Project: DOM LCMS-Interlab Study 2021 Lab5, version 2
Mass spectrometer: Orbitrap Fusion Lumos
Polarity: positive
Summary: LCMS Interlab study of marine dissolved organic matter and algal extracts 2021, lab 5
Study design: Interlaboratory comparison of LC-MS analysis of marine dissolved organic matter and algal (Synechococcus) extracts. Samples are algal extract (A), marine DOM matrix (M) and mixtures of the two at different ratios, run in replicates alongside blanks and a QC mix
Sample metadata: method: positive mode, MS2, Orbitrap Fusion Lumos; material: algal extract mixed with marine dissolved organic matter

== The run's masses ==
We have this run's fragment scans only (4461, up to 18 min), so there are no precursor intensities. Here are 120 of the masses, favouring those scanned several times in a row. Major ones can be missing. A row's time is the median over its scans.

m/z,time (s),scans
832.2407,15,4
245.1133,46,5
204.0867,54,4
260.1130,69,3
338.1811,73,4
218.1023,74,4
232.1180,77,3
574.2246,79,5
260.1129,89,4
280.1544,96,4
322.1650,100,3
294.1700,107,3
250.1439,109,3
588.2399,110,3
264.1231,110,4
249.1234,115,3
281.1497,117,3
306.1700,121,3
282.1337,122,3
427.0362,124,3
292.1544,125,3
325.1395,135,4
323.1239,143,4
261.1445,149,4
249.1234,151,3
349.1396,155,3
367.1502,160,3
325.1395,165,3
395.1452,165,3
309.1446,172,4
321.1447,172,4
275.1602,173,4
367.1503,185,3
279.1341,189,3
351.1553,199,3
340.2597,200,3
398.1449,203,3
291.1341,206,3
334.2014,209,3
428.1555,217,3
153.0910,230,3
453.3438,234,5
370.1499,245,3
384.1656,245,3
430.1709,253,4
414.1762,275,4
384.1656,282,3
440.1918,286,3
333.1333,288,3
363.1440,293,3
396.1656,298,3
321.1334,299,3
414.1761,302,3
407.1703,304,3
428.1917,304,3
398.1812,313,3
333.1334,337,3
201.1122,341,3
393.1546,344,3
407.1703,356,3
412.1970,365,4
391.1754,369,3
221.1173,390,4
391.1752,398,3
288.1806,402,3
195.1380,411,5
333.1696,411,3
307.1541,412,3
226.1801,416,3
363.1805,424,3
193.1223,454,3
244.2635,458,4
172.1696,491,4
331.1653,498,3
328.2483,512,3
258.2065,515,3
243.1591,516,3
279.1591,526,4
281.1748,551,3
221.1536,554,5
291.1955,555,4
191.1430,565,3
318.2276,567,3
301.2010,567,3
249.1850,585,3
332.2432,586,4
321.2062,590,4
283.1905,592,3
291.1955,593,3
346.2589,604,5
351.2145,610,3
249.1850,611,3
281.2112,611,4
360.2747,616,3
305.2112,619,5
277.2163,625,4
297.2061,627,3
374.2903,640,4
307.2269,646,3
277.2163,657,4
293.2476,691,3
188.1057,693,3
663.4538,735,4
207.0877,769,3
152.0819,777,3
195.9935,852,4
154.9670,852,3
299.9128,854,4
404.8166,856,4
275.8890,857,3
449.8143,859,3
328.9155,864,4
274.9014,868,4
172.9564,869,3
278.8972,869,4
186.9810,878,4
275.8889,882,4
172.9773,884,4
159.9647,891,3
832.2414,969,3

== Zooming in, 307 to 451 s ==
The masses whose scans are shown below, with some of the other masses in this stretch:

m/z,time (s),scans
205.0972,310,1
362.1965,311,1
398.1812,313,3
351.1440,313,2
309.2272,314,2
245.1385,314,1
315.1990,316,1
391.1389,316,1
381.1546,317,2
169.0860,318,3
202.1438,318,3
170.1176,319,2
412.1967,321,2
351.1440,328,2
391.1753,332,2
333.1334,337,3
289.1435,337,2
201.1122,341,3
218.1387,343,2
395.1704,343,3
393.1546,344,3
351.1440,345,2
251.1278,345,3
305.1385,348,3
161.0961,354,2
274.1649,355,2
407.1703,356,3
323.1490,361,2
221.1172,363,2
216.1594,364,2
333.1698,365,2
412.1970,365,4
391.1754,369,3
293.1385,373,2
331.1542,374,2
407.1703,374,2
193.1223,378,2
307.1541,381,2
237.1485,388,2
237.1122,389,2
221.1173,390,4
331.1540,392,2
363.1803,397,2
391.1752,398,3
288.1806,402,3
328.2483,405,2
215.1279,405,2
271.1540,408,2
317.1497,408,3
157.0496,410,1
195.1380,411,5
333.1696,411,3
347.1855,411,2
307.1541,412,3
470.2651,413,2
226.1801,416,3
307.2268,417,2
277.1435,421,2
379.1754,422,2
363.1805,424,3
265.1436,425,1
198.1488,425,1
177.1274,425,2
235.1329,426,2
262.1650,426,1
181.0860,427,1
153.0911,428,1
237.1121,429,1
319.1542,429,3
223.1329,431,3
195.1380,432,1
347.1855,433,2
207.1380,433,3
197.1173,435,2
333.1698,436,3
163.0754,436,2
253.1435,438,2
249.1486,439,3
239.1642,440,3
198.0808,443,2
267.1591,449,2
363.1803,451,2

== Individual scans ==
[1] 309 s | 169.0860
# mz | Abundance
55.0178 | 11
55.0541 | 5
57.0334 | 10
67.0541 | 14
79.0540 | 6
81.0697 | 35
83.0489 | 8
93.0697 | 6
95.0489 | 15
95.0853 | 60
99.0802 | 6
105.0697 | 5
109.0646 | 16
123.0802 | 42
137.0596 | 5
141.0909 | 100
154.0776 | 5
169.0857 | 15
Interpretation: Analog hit: 4-hydroxyphenylacetic acid | O=C(O)Cc1ccc(O)cc1 | [M+H]+ | delta +16.0313 | +CH4. That gives C9H12O3 ([M+H]+). The link is tentative.
Fragment ions: 169.0857: precursor; 141.0909: C8H13O2+ (loss of CO); 123.0802: C8H11O+ (loss of CH2O2); 99.0802: C6H11O+ (loss of C3H2O2); 95.0853: C7H11+ (loss of C2H2O3); 95.0489: C6H7O+ (loss of C3H6O2); 93.0697: C7H9+ (loss of C2H4O3); 83.0489: C5H7O+ (loss of C4H6O2); 81.0697: C6H9+ (loss of C3H4O3); 79.0540: C6H7+ (loss of C3H6O3); 57.0334: C3H5O+; 55.0541: C4H7+

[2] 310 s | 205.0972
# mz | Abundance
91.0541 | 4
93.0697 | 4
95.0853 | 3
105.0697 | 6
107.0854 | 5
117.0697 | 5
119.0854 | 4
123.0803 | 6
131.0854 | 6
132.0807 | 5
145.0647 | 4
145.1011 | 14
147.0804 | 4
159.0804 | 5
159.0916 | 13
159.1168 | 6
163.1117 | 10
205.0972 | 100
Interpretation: Ion C11H13N2O2+, likely [M+H]+ of C11H12N2O2; structure open.
Fragment ions: 205.0972: precursor; 159.0916: C10H11N2+ (loss of CH2O2); 147.0804: C10H11O+ (loss of CH2N2O); 145.0647: C10H9O+ (loss of CH4N2O); 132.0807: C9H10N+ (loss of C2H3NO2); 131.0854: C10H11+ (loss of CH2N2O2); 123.0803: C8H11O+ (loss of C3H2N2O); 119.0854: C9H11+ (loss of C2H2N2O2); 117.0697: C9H9+ (loss of C2H4N2O2); 107.0854: C8H11+ (loss of C3H2N2O2); 105.0697: C8H9+; 95.0853: C7H11+; 93.0697: C7H9+; 91.0541: C7H7+

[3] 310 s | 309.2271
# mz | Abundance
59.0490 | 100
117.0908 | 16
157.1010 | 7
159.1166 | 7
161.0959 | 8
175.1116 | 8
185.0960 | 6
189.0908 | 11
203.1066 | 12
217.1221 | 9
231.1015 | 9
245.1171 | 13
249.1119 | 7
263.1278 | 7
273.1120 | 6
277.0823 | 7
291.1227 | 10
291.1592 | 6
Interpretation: Likely PPG (5), CC(O)COC(C)COC(C)COC(C)COC(C)CO or a close isomer (C15H32O6, [M+H]+). Likely class: Organooxygen compounds.
Candidates for C15H32O6 [M+H]+, with the chance of each: PPG (5), CC(O)COC(C)COC(C)COC(C)COC(C)CO 43%; CC(O)COCC(C)OC(C)COCC(C)OC(C)CO 4%; 2-[2-(2-hydroxypropoxy)propoxy]-7-methyloctane-1,5,7-triol, CC(O)COC(C)COC(CO)CCC(O)CC(C)(C)O 3%; something else 50%
Fragment ions: 161.0959: C11H13O+; 159.1166: C12H15+; 157.1010: C12H13+; 117.0908: C6H13O2+; 59.0490: C3H7O+

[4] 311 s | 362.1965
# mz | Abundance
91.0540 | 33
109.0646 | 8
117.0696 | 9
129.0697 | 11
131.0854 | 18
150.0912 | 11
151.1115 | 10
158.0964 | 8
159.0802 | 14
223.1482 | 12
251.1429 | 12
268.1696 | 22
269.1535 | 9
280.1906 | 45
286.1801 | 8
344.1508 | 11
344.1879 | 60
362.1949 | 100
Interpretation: Ion C20H28NO5+, likely [M+H]+ of C20H27NO5; structure open.
Fragment ions: 362.1949: precursor; 286.1801: C18H24NO2+ (loss of C2H4O3); 280.1906: C16H26NO3+ (loss of C4H2O2); 269.1535: C18H21O2+ (loss of C2H7NO3); 268.1696: C18H22NO+ (loss of C2H6O4); 251.1429: C18H19O+; 223.1482: C17H19+; 159.0802: C11H11O+; 158.0964: C11H12N+; 151.1115: C10H15O+; 150.0912: C9H12NO+; 131.0854: C10H11+; 129.0697: C10H9+; 117.0696: C9H9+; 109.0646: C7H9O+; 91.0540: C7H7+

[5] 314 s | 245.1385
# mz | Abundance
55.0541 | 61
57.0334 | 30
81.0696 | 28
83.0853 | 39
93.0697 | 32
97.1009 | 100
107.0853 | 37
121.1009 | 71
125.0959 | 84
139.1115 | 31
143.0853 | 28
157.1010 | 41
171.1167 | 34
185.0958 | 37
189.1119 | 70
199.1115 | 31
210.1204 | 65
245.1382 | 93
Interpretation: The ion is C12H21O5+. A better scan would help confirm this.
Fragment ions: 245.1382: precursor; 189.1119: C9H17O4+ (loss of C3H4O); 143.0853: C11H11+; 139.1115: C9H15O+; 125.0959: C8H13O+; 121.1009: C9H13+; 107.0853: C8H11+; 97.1009: C7H13+; 93.0697: C7H9+; 83.0853: C6H11+; 81.0696: C6H9+; 57.0334: C3H5O+; 55.0541: C4H7+

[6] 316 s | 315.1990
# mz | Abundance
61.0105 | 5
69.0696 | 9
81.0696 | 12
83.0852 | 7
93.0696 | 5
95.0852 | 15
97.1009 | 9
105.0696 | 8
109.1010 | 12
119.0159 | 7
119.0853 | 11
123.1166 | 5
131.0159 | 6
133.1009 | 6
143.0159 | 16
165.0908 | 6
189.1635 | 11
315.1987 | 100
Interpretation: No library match. Candidate ion formulas, none certain: C17H31O3S+ 0.60. If C17H31O3S+: assigned product ions: 189.1635 C14H21+, 165.0908 C10H13O2+, 143.0159 C6H7O2S+, 133.1009 C10H13+, 131.0159 C5H7O2S+, 123.1166 C9H15+, 119.0853 C9H11+, 119.0159 C4H7O2S+, 109.1010 C8H13+, 105.0696 C8H9+, 97.1009 C7H13+, 95.0852 C7H11+, 93.0696 C7H9+, 83.0852 C6H11+, 81.0696 C6H9+, 69.0696 C5H9+, 61.0105 C2H5S+.

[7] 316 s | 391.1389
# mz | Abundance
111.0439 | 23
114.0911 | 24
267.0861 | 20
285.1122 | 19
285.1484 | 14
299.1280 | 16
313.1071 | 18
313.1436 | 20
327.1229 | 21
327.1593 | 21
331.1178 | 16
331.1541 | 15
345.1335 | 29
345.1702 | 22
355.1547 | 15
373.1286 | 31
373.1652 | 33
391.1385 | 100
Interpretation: The ion is C20H23O8+.
Fragment ions: 391.1385: precursor; 373.1286: C20H21O7+ (loss of H2O); 345.1335: C19H21O6+ (loss of CH2O2); 331.1178: C18H19O6+ (loss of C2H4O2); 327.1229: C19H19O5+ (loss of CH2O2 + H2O); 313.1436: C19H21O4+ (loss of CH2O4); 313.1071: C18H17O5+ (loss of C2H6O3); 299.1280: C18H19O4+ (loss of C2H4O4); 285.1484: C18H21O3+; 285.1122: C17H17O4+; 267.0861: C13H15O6+; 111.0439: C6H7O2+

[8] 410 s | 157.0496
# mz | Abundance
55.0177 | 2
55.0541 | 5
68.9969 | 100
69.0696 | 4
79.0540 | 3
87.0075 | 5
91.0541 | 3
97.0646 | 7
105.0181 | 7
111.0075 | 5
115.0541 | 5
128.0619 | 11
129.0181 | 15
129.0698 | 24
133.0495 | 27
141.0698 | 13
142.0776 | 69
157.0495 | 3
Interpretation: The ion is C7H9O4+.

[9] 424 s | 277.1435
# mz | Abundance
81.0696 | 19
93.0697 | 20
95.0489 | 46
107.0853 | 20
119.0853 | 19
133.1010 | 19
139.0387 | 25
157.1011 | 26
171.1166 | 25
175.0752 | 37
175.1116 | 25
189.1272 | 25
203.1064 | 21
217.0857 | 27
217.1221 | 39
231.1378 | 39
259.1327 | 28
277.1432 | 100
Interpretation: The ion is C16H21O4+.
Fragment ions: 277.1432: precursor; 259.1327: C16H19O3+ (loss of H2O); 231.1378: C15H19O2+ (loss of CH2O2); 217.1221: C14H17O2+ (loss of C2H4O2); 217.0857: C13H13O3+ (loss of C3H8O); 203.1064: C13H15O2+ (loss of C3H6O2); 189.1272: C13H17O+ (loss of C3H4O3); 175.1116: C12H15O+; 175.0752: C11H11O2+; 171.1166: C13H15+; 157.1011: C12H13+; 139.0387: C7H7O3+; 133.1010: C10H13+; 119.0853: C9H11+; 107.0853: C8H11+; 95.0489: C6H7O+; 93.0697: C7H9+; 81.0696: C6H9+

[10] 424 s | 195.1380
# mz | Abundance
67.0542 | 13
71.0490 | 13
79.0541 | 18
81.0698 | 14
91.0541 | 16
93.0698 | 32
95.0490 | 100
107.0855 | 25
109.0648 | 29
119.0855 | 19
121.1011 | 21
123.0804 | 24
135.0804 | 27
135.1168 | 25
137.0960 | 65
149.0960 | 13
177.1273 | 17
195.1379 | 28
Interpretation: The ion is C12H19O2+.
Fragment ions: 195.1379: precursor; 177.1273: C12H17O+ (loss of H2O); 149.0960: C10H13O+ (loss of C2H6O); 137.0960: C9H13O+ (loss of C3H6O); 135.1168: C10H15+ (loss of C2H4O2); 135.0804: C9H11O+ (loss of C3H8O); 123.0804: C8H11O+ (loss of C4H8O); 121.1011: C9H13+ (loss of C3H6O2); 119.0855: C9H11+ (loss of C3H8O2); 109.0648: C7H9O+ (loss of C5H10O); 107.0855: C8H11+ (loss of C4H8O2); 95.0490: C6H7O+; 93.0698: C7H9+; 91.0541: C7H7+; 81.0698: C6H9+; 79.0541: C6H7+; 71.0490: C4H7O+; 67.0542: C5H7+

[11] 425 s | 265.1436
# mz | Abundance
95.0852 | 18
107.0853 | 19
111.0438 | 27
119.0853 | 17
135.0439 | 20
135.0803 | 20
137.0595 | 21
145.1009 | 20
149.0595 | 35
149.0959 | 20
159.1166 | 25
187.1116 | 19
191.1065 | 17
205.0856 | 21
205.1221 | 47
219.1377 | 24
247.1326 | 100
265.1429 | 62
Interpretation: The ion is C15H21O4+.
Fragment ions: 265.1429: precursor; 247.1326: C15H19O3+ (loss of H2O); 219.1377: C14H19O2+ (loss of CH2O2); 205.1221: C13H17O2+ (loss of C2H4O2); 205.0856: C12H13O3+ (loss of C3H8O); 191.1065: C12H15O2+ (loss of C3H6O2); 187.1116: C13H15O+ (loss of C2H6O3); 159.1166: C12H15+; 149.0959: C10H13O+; 149.0595: C9H9O2+; 145.1009: C11H13+; 137.0595: C8H9O2+; 135.0803: C9H11O+; 135.0439: C8H7O2+; 119.0853: C9H11+; 111.0438: C6H7O2+; 107.0853: C8H11+; 95.0852: C7H11+

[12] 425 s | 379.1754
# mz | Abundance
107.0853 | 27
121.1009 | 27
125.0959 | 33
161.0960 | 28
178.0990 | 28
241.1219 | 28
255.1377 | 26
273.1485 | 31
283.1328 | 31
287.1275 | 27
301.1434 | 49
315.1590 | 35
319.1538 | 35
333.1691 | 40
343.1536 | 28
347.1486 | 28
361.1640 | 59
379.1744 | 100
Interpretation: Ion C20H27O7+, likely [M+H]+ of C20H26O7; structure open.
Candidates for C20H26O7 [M+H]+, with the chance of each: COC1=C(C)C2(O)CC(=O)OC3CC4CCC(O)C(=O)C4(C)C(C1=O)C32C 5%; C=C(C)C1(O)OC2CC3(C)OC(=CC3=O)C(C)C(OC)C3OC(=O)C1(C)C23 4%; COC1C2OC(=O)C(C2C(C)C)C2C3OC3C3(CC(=C(C)O)C(=O)O3)C12C (in silico) 4%; something else 87%
Fragment ions: 379.1744: precursor; 361.1640: C20H25O6+ (loss of H2O); 347.1486: C19H23O6+ (loss of CH4O); 343.1536: C20H23O5+ (loss of 2 H2O); 333.1691: C19H25O5+ (loss of CH2O2); 319.1538: C18H23O5+ (loss of C2H4O2); 315.1590: C19H23O4+ (loss of CH2O2 + H2O); 301.1434: C18H21O4+ (loss of C2H6O3); 287.1275: C17H19O4+ (loss of C3H8O3); 283.1328: C18H19O3+; 273.1485: C17H21O3+; 255.1377: C17H19O2+; 241.1219: C16H17O2+; 178.0990: C11H14O2+•; 161.0960: C11H13O+; 125.0959: C8H13O+; 121.1009: C9H13+; 107.0853: C8H11+

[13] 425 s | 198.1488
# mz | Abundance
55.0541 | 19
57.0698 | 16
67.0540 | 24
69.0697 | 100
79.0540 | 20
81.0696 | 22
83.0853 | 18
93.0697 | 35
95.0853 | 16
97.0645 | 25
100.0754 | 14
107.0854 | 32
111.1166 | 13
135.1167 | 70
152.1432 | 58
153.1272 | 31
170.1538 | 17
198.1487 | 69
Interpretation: Tentative composition C11H20NO2+.
Fragment ions: 198.1487: precursor; 170.1538: C10H20NO+ (loss of CO); 153.1272: C10H17O+ (loss of CH3NO); 152.1432: C10H18N+ (loss of CH2O2); 135.1167: C10H15+ (loss of CH5NO2); 111.1166: C8H15+ (loss of C3H5NO2); 107.0854: C8H11+ (loss of C3H9NO2); 100.0754: C5H10NO+ (loss of C6H10O); 97.0645: C6H9O+; 95.0853: C7H11+; 93.0697: C7H9+; 83.0853: C6H11+; 81.0696: C6H9+; 79.0540: C6H7+; 69.0697: C5H9+; 67.0540: C5H7+; 57.0698: C4H9+; 55.0541: C4H7+

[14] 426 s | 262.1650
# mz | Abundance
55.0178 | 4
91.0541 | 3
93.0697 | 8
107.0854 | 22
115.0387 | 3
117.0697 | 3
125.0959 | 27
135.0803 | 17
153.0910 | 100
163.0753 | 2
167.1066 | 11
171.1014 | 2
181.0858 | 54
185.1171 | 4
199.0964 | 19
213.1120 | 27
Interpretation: The ion is C12H24NO5+.
Fragment ions: 213.1120: C11H17O4+; 199.0964: C10H15O4+; 185.1171: C10H17O3+ (loss of C2H7NO2); 181.0858: C10H13O3+; 167.1066: C10H15O2+; 153.0910: C9H13O2+; 135.0803: C9H11O+; 125.0959: C8H13O+; 107.0854: C8H11+; 93.0697: C7H9+; 55.0178: C3H3O+

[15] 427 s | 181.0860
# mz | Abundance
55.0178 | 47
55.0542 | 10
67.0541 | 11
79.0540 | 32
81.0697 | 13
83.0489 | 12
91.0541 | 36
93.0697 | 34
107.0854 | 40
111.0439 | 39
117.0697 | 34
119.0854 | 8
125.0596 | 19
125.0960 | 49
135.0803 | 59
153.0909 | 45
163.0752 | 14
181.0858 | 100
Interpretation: The ion is C10H13O3+.
Fragment ions: 181.0858: precursor; 163.0752: C10H11O2+ (loss of H2O); 153.0909: C9H13O2+ (loss of CO); 135.0803: C9H11O+ (loss of CH2O2); 125.0960: C8H13O+ (loss of C2O2); 125.0596: C7H9O2+ (loss of C3H4O); 119.0854: C9H11+ (loss of CH2O3); 117.0697: C9H9+ (loss of CH2O2 + H2O); 111.0439: C6H7O2+ (loss of C4H6O); 107.0854: C8H11+ (loss of C2H2O3); 93.0697: C7H9+ (loss of C3H4O3); 91.0541: C7H7+ (loss of C3H6O3); 83.0489: C5H7O+ (loss of C5H6O2); 81.0697: C6H9+; 79.0540: C6H7+; 67.0541: C5H7+; 55.0542: C4H7+; 55.0178: C3H3O+

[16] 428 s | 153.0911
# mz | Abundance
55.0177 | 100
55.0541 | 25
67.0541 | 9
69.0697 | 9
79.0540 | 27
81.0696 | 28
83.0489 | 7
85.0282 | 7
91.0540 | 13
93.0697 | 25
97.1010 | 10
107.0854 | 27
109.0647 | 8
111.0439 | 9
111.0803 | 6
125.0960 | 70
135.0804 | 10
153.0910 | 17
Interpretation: The ion is C9H13O2+.
Fragment ions: 153.0910: precursor; 135.0804: C9H11O+ (loss of H2O); 125.0960: C8H13O+ (loss of CO); 111.0803: C7H11O+ (loss of C2H2O); 111.0439: C6H7O2+ (loss of C3H6); 109.0647: C7H9O+ (loss of C2H4O); 107.0854: C8H11+ (loss of CH2O2); 97.1010: C7H13+ (loss of C2O2); 93.0697: C7H9+ (loss of C2H4O2); 91.0540: C7H7+ (loss of C2H6O2); 85.0282: C4H5O2+ (loss of C5H8); 83.0489: C5H7O+ (loss of C4H6O); 81.0696: C6H9+ (loss of C3H4O2); 79.0540: C6H7+ (loss of C3H6O2); 69.0697: C5H9+ (loss of C4H4O2); 67.0541: C5H7+ (loss of C4H6O2); 55.0541: C4H7+ (loss of C5H6O2); 55.0177: C3H3O+ (loss of C6H10O)

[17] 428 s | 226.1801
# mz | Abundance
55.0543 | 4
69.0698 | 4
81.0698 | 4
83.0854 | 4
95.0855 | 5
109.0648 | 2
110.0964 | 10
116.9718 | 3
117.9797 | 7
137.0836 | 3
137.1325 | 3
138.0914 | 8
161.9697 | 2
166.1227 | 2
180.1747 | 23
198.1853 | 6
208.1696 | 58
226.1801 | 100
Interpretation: Ion C13H24NO2+, likely [M+H]+ of C13H23NO2; structure open.
Fragment ions: 226.1801: precursor; 208.1696: C13H22NO+ (loss of H2O); 198.1853: C12H24NO+ (loss of CO); 180.1747: C12H22N+ (loss of CH2O2); 138.0914: C8H12NO+ (loss of C5H12O); 137.1325: C10H17+ (loss of C3H7NO2); 110.0964: C7H12N+; 95.0855: C7H11+; 83.0854: C6H11+; 81.0698: C6H9+; 69.0698: C5H9+; 55.0543: C4H7+

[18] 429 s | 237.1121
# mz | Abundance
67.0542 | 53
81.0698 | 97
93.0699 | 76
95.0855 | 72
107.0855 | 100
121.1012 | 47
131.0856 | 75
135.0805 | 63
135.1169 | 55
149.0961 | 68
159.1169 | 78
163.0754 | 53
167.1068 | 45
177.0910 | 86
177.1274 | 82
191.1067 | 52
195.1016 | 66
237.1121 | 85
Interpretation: The ion is C13H17O4+.
Fragment ions: 237.1121: precursor; 195.1016: C11H15O3+ (loss of C2H2O); 191.1067: C12H15O2+ (loss of CH2O2); 177.0910: C11H13O2+ (loss of C2H4O2); 167.1068: C10H15O2+ (loss of C3H2O2); 163.0754: C10H11O2+ (loss of C3H6O2); 159.1169: C12H15+ (loss of CH2O4); 149.0961: C10H13O+ (loss of C3H4O3); 135.1169: C10H15+; 135.0805: C9H11O+; 131.0856: C10H11+; 121.1012: C9H13+; 107.0855: C8H11+; 95.0855: C7H11+; 93.0699: C7H9+; 81.0698: C6H9+; 67.0542: C5H7+

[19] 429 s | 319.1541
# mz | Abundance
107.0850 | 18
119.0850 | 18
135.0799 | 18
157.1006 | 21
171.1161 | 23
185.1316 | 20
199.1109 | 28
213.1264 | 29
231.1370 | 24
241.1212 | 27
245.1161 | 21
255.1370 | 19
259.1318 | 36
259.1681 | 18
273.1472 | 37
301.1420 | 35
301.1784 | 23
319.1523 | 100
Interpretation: The ion is C18H23O5+.
Fragment ions: 319.1523: precursor; 301.1420: C18H21O4+ (loss of H2O); 273.1472: C17H21O3+ (loss of CH2O2); 259.1318: C16H19O3+ (loss of C2H4O2); 255.1370: C17H19O2+ (loss of CH2O2 + H2O); 245.1161: C15H17O3+ (loss of C3H6O2); 241.1212: C16H17O2+ (loss of C2H6O3); 231.1370: C15H19O2+ (loss of C3H4O3); 213.1264: C15H17O+; 199.1109: C14H15O+; 185.1316: C14H17+; 171.1161: C13H15+; 157.1006: C12H13+; 135.0799: C9H11O+; 119.0850: C9H11+; 107.0850: C8H11+

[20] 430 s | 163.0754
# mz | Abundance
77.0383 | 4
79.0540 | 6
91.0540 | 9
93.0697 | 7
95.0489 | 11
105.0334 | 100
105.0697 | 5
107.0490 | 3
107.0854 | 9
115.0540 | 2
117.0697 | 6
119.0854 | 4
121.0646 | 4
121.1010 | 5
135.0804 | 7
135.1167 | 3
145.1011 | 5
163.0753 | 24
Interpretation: The ion is C10H11O2+.
Fragment ions: 163.0753: precursor; 135.0804: C9H11O+ (loss of CO); 121.0646: C8H9O+ (loss of C2H2O); 117.0697: C9H9+ (loss of CH2O2); 107.0854: C8H11+ (loss of C2O2); 105.0697: C8H9+ (loss of C2H2O2); 105.0334: C7H5O+ (loss of C3H6O); 95.0489: C6H7O+ (loss of C4H4O); 93.0697: C7H9+ (loss of C3H2O2); 91.0540: C7H7+ (loss of C3H4O2); 79.0540: C6H7+ (loss of C4H4O2)

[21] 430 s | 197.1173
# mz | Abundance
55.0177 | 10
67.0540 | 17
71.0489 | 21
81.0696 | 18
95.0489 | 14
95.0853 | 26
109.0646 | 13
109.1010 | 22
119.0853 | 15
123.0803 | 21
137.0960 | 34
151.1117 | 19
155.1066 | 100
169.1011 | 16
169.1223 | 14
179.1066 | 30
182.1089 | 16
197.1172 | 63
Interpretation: The ion is C11H17O3+.
Fragment ions: 197.1172: precursor; 179.1066: C11H15O2+ (loss of H2O); 169.1223: C10H17O2+ (loss of CO); 155.1066: C9H15O2+ (loss of C2H2O); 151.1117: C10H15O+ (loss of CH2O2); 137.0960: C9H13O+ (loss of C2H4O2); 123.0803: C8H11O+ (loss of C3H6O2); 119.0853: C9H11+ (loss of C2H6O3); 109.1010: C8H13+ (loss of C3H4O3); 109.0646: C7H9O+ (loss of C4H8O2); 95.0853: C7H11+; 95.0489: C6H7O+; 81.0696: C6H9+; 71.0489: C4H7O+; 67.0540: C5H7+; 55.0177: C3H3O+

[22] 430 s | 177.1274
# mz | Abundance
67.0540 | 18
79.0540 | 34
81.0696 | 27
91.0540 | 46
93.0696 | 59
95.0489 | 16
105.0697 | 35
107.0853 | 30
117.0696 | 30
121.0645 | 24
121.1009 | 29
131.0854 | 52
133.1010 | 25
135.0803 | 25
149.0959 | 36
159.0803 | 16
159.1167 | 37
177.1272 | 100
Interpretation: The ion is C12H17O+.
Fragment ions: 177.1272: precursor; 159.1167: C12H15+ (loss of H2O); 149.0959: C10H13O+ (loss of C2H4); 135.0803: C9H11O+ (loss of C3H6); 133.1010: C10H13+ (loss of C2H4O); 131.0854: C10H11+ (loss of C2H6O); 121.1009: C9H13+ (loss of C3H4O); 121.0645: C8H9O+ (loss of C4H8); 117.0696: C9H9+ (loss of C3H8O); 107.0853: C8H11+ (loss of C4H6O); 105.0697: C8H9+ (loss of C4H8O); 95.0489: C6H7O+ (loss of C6H10); 93.0696: C7H9+ (loss of C5H8O); 91.0540: C7H7+ (loss of C5H10O); 81.0696: C6H9+ (loss of C6H8O); 79.0540: C6H7+ (loss of C6H10O); 67.0540: C5H7+

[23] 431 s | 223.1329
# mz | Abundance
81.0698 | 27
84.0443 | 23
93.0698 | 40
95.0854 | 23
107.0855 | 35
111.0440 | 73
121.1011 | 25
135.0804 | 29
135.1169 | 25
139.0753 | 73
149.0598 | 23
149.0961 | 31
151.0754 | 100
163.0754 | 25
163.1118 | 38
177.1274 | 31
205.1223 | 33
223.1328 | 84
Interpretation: The ion is C13H19O3+.
Fragment ions: 223.1328: precursor; 205.1223: C13H17O2+ (loss of H2O); 177.1274: C12H17O+ (loss of CH2O2); 163.1118: C11H15O+ (loss of C2H4O2); 163.0754: C10H11O2+ (loss of C3H8O); 151.0754: C9H11O2+ (loss of C4H8O); 149.0961: C10H13O+ (loss of C3H6O2); 149.0598: C9H9O2+ (loss of C4H10O); 139.0753: C8H11O2+ (loss of C5H8O); 135.1169: C10H15+ (loss of C3H4O3); 135.0804: C9H11O+ (loss of C4H8O2); 121.1011: C9H13+; 111.0440: C6H7O2+; 107.0855: C8H11+; 95.0854: C7H11+; 93.0698: C7H9+; 81.0698: C6H9+

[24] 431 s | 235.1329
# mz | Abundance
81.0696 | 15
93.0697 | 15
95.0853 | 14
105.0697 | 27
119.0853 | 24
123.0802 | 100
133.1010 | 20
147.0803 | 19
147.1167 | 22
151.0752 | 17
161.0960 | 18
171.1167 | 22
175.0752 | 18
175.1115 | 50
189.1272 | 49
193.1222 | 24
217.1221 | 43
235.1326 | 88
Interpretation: Level 3: related to the [M+H]+ ion of 1,2-Dihydro-alpha-santonin, CC1=C2C3OC(=O)C(C)C3CCC2(C)CCC1=O, with -CH2 (-14.0157 Da). So [M+H]+ of C14H18O3. Reads as one CH2 fewer (demethylated form or lower homolog). Treat the relationship as a lead only.
Fragment ions: 235.1326: precursor; 217.1221: C14H17O2+ (loss of H2O); 193.1222: C12H17O2+ (loss of C2H2O); 189.1272: C13H17O+ (loss of CH2O2); 175.1115: C12H15O+ (loss of C2H4O2); 171.1167: C13H15+ (loss of CH2O2 + H2O); 161.0960: C11H13O+ (loss of C3H6O2); 151.0752: C9H11O2+ (loss of C5H8O); 147.1167: C11H15+ (loss of C3H4O3); 147.0803: C10H11O+ (loss of C4H8O2); 133.1010: C10H13+; 123.0802: C8H11O+; 119.0853: C9H11+; 105.0697: C8H9+; 95.0853: C7H11+; 93.0697: C7H9+; 81.0696: C6H9+

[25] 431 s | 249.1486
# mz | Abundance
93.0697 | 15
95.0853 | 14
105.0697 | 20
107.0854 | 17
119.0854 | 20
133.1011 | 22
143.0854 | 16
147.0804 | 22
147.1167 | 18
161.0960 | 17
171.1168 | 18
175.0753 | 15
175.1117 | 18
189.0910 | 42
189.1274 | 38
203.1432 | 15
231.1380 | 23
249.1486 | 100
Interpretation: Ion C15H21O3+, likely [M+H]+ of C15H20O3; structure open.
Fragment ions: 249.1486: precursor; 231.1380: C15H19O2+ (loss of H2O); 203.1432: C14H19O+ (loss of CH2O2); 189.1274: C13H17O+ (loss of C2H4O2); 189.0910: C12H13O2+ (loss of C3H8O); 175.1117: C12H15O+ (loss of C3H6O2); 175.0753: C11H11O2+ (loss of C4H10O); 171.1168: C13H15+ (loss of C2H6O3); 161.0960: C11H13O+ (loss of C4H8O2); 147.1167: C11H15+; 147.0804: C10H11O+; 143.0854: C11H11+; 133.1011: C10H13+; 119.0854: C9H11+; 107.0854: C8H11+; 105.0697: C8H9+; 95.0853: C7H11+; 93.0697: C7H9+

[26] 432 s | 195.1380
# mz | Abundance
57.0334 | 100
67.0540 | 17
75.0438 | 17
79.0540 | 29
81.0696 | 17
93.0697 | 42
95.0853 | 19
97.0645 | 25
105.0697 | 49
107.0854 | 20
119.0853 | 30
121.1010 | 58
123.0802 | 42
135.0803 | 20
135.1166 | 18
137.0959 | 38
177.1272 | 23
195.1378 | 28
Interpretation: The ion is C12H19O2+.
Fragment ions: 195.1378: precursor; 177.1272: C12H17O+ (loss of H2O); 137.0959: C9H13O+ (loss of C3H6O); 135.1166: C10H15+ (loss of C2H4O2); 135.0803: C9H11O+ (loss of C3H8O); 123.0802: C8H11O+ (loss of C4H8O); 121.1010: C9H13+ (loss of C3H6O2); 119.0853: C9H11+ (loss of C3H8O2); 107.0854: C8H11+ (loss of C4H8O2); 105.0697: C8H9+ (loss of C4H10O2); 97.0645: C6H9O+ (loss of C6H10O); 95.0853: C7H11+; 93.0697: C7H9+; 81.0696: C6H9+; 79.0540: C6H7+; 75.0438: C3H7O2+; 67.0540: C5H7+; 57.0334: C3H5O+

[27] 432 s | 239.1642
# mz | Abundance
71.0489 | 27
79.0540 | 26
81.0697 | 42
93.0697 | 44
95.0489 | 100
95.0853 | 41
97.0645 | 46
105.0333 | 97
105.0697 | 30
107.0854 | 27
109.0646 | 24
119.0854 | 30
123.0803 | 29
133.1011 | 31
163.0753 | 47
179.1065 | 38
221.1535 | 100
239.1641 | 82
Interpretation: Ion C14H23O3+, likely [M+H]+ of C14H22O3; structure open.
Fragment ions: 239.1641: precursor; 221.1535: C14H21O2+ (loss of H2O); 179.1065: C11H15O2+ (loss of C3H8O); 133.1011: C10H13+; 123.0803: C8H11O+; 119.0854: C9H11+; 109.0646: C7H9O+; 107.0854: C8H11+; 105.0697: C8H9+; 105.0333: C7H5O+; 97.0645: C6H9O+; 95.0853: C7H11+; 95.0489: C6H7O+; 93.0697: C7H9+; 81.0697: C6H9+; 79.0540: C6H7+; 71.0489: C4H7O+

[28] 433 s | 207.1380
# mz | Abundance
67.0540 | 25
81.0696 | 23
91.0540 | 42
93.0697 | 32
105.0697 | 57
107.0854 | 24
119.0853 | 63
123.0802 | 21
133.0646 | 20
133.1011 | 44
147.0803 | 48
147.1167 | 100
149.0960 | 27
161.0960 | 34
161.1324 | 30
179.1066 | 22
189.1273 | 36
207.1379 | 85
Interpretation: The ion is C13H19O2+.
Fragment ions: 207.1379: precursor; 189.1273: C13H17O+ (loss of H2O); 179.1066: C11H15O2+ (loss of C2H4); 161.1324: C12H17+ (loss of CH2O2); 161.0960: C11H13O+ (loss of C2H6O); 149.0960: C10H13O+ (loss of C3H6O); 147.1167: C11H15+ (loss of C2H4O2); 147.0803: C10H11O+ (loss of C3H8O); 133.1011: C10H13+ (loss of C3H6O2); 133.0646: C9H9O+ (loss of C4H10O); 123.0802: C8H11O+ (loss of C5H8O); 119.0853: C9H11+ (loss of C4H8O2); 107.0854: C8H11+; 105.0697: C8H9+; 93.0697: C7H9+; 91.0540: C7H7+; 81.0696: C6H9+; 67.0540: C5H7+

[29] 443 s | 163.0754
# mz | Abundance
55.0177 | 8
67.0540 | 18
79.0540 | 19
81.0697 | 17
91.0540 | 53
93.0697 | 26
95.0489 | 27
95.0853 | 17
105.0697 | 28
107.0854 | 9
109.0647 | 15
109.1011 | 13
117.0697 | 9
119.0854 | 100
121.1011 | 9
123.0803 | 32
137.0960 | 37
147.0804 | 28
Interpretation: The ion is C10H11O2+.
Fragment ions: 119.0854: C9H11+ (loss of CO2); 117.0697: C9H9+ (loss of CH2O2); 109.0647: C7H9O+ (loss of C3H2O); 107.0854: C8H11+ (loss of C2O2); 105.0697: C8H9+ (loss of C2H2O2); 95.0489: C6H7O+ (loss of C4H4O); 93.0697: C7H9+ (loss of C3H2O2); 91.0540: C7H7+ (loss of C3H4O2); 81.0697: C6H9+ (loss of C4H2O2); 79.0540: C6H7+ (loss of C4H4O2); 67.0540: C5H7+ (loss of C5H4O2); 55.0177: C3H3O+

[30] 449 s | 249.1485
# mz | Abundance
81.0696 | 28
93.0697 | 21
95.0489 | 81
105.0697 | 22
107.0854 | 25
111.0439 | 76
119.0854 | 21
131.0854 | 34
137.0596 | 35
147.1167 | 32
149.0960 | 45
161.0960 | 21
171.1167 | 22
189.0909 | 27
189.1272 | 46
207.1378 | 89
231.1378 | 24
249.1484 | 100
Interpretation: The ion is C15H21O3+.
Fragment ions: 249.1484: precursor; 231.1378: C15H19O2+ (loss of H2O); 207.1378: C13H19O2+ (loss of C2H2O); 189.1272: C13H17O+ (loss of C2H4O2); 189.0909: C12H13O2+ (loss of C3H8O); 171.1167: C13H15+ (loss of C2H6O3); 161.0960: C11H13O+ (loss of C4H8O2); 149.0960: C10H13O+; 147.1167: C11H15+; 137.0596: C8H9O2+; 131.0854: C10H11+; 119.0854: C9H11+; 111.0439: C6H7O2+; 107.0854: C8H11+; 105.0697: C8H9+; 95.0489: C6H7O+; 93.0697: C7H9+; 81.0696: C6H9+

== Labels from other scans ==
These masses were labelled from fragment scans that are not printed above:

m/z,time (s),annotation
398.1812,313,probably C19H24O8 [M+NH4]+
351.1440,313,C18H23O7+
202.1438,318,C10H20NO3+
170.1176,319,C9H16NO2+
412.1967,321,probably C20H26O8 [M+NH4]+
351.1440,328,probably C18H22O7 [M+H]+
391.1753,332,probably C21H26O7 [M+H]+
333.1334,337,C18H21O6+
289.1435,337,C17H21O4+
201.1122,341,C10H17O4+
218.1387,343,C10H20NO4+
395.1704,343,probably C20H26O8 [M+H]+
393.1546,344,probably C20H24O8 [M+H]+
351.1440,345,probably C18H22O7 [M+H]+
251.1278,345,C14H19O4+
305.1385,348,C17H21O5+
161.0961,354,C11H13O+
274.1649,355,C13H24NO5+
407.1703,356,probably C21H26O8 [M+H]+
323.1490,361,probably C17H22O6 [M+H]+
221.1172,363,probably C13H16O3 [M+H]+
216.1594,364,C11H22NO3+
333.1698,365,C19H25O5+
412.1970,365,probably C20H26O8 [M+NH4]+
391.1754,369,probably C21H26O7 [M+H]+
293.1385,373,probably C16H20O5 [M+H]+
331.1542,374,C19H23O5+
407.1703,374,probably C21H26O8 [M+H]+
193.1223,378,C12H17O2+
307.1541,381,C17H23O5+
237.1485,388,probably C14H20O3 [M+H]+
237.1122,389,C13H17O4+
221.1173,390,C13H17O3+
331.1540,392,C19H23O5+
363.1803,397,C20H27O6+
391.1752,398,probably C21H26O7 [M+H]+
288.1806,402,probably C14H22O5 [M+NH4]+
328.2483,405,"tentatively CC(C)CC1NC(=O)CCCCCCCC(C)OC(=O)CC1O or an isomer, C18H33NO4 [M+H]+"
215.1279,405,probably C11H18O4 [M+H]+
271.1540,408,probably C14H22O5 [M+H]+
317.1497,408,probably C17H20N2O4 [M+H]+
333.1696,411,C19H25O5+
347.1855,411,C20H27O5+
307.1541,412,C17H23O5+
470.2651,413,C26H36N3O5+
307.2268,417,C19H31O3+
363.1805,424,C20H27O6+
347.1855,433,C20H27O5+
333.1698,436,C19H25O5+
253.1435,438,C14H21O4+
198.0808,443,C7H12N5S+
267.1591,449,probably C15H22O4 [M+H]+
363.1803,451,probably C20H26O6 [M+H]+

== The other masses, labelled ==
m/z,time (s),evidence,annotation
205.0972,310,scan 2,probably C11H12N2O2 [M+H]+
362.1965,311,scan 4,probably C20H27NO5 [M+H]+
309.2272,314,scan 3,"likely PPG (5) or an isomer, C15H32O6 [M+H]+, usually a lab contaminant"
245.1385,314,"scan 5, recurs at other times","probably C12H21O5+ (perhaps background, or a peak's tail)"
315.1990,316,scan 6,no label
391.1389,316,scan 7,C20H23O8+
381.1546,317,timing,probably [M+H]+ of the molecule that gives 398.1812 (C19H24O8)
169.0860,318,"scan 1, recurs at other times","probably C9H12O3 [M+H]+ (perhaps background, or a peak's tail)"
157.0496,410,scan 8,probably C7H9O4+
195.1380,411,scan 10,C12H19O2+
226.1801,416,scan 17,probably C13H23NO2 [M+H]+
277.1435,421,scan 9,C16H21O4+
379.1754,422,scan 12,probably C20H26O7 [M+H]+
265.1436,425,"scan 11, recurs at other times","C15H21O4+ (perhaps background, or a peak's tail)"
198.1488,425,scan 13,tentatively C11H20NO2+
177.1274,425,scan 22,C12H17O+
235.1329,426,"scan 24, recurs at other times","probably C14H18O3 [M+H]+ (perhaps background, or a peak's tail)"
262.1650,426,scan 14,C12H24NO5+
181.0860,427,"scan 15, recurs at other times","C10H13O3+ (perhaps background, or a peak's tail)"
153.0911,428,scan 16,C9H13O2+
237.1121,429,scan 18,C13H17O4+
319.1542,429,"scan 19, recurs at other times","C18H23O5+ (perhaps background, or a peak's tail)"
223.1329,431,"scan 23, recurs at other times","C13H19O3+ (perhaps background, or a peak's tail)"
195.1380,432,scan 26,C12H19O2+
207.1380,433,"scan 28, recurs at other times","C13H19O2+ (perhaps background, or a peak's tail)"
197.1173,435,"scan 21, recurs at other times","C11H17O3+ (perhaps background, or a peak's tail)"
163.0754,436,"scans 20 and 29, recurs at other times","C10H11O2+ (perhaps background, or a peak's tail)"
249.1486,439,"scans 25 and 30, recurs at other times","probably C15H20O3 [M+H]+ (perhaps background, or a peak's tail)"
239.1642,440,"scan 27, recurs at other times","probably C14H22O3 [M+H]+ (perhaps background, or a peak's tail)"

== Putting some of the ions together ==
- At 313 s, 2 masses probably come from one molecule, C19H24O8: 398.1812 [M+NH4]+ and 381.1546 [M+H]+.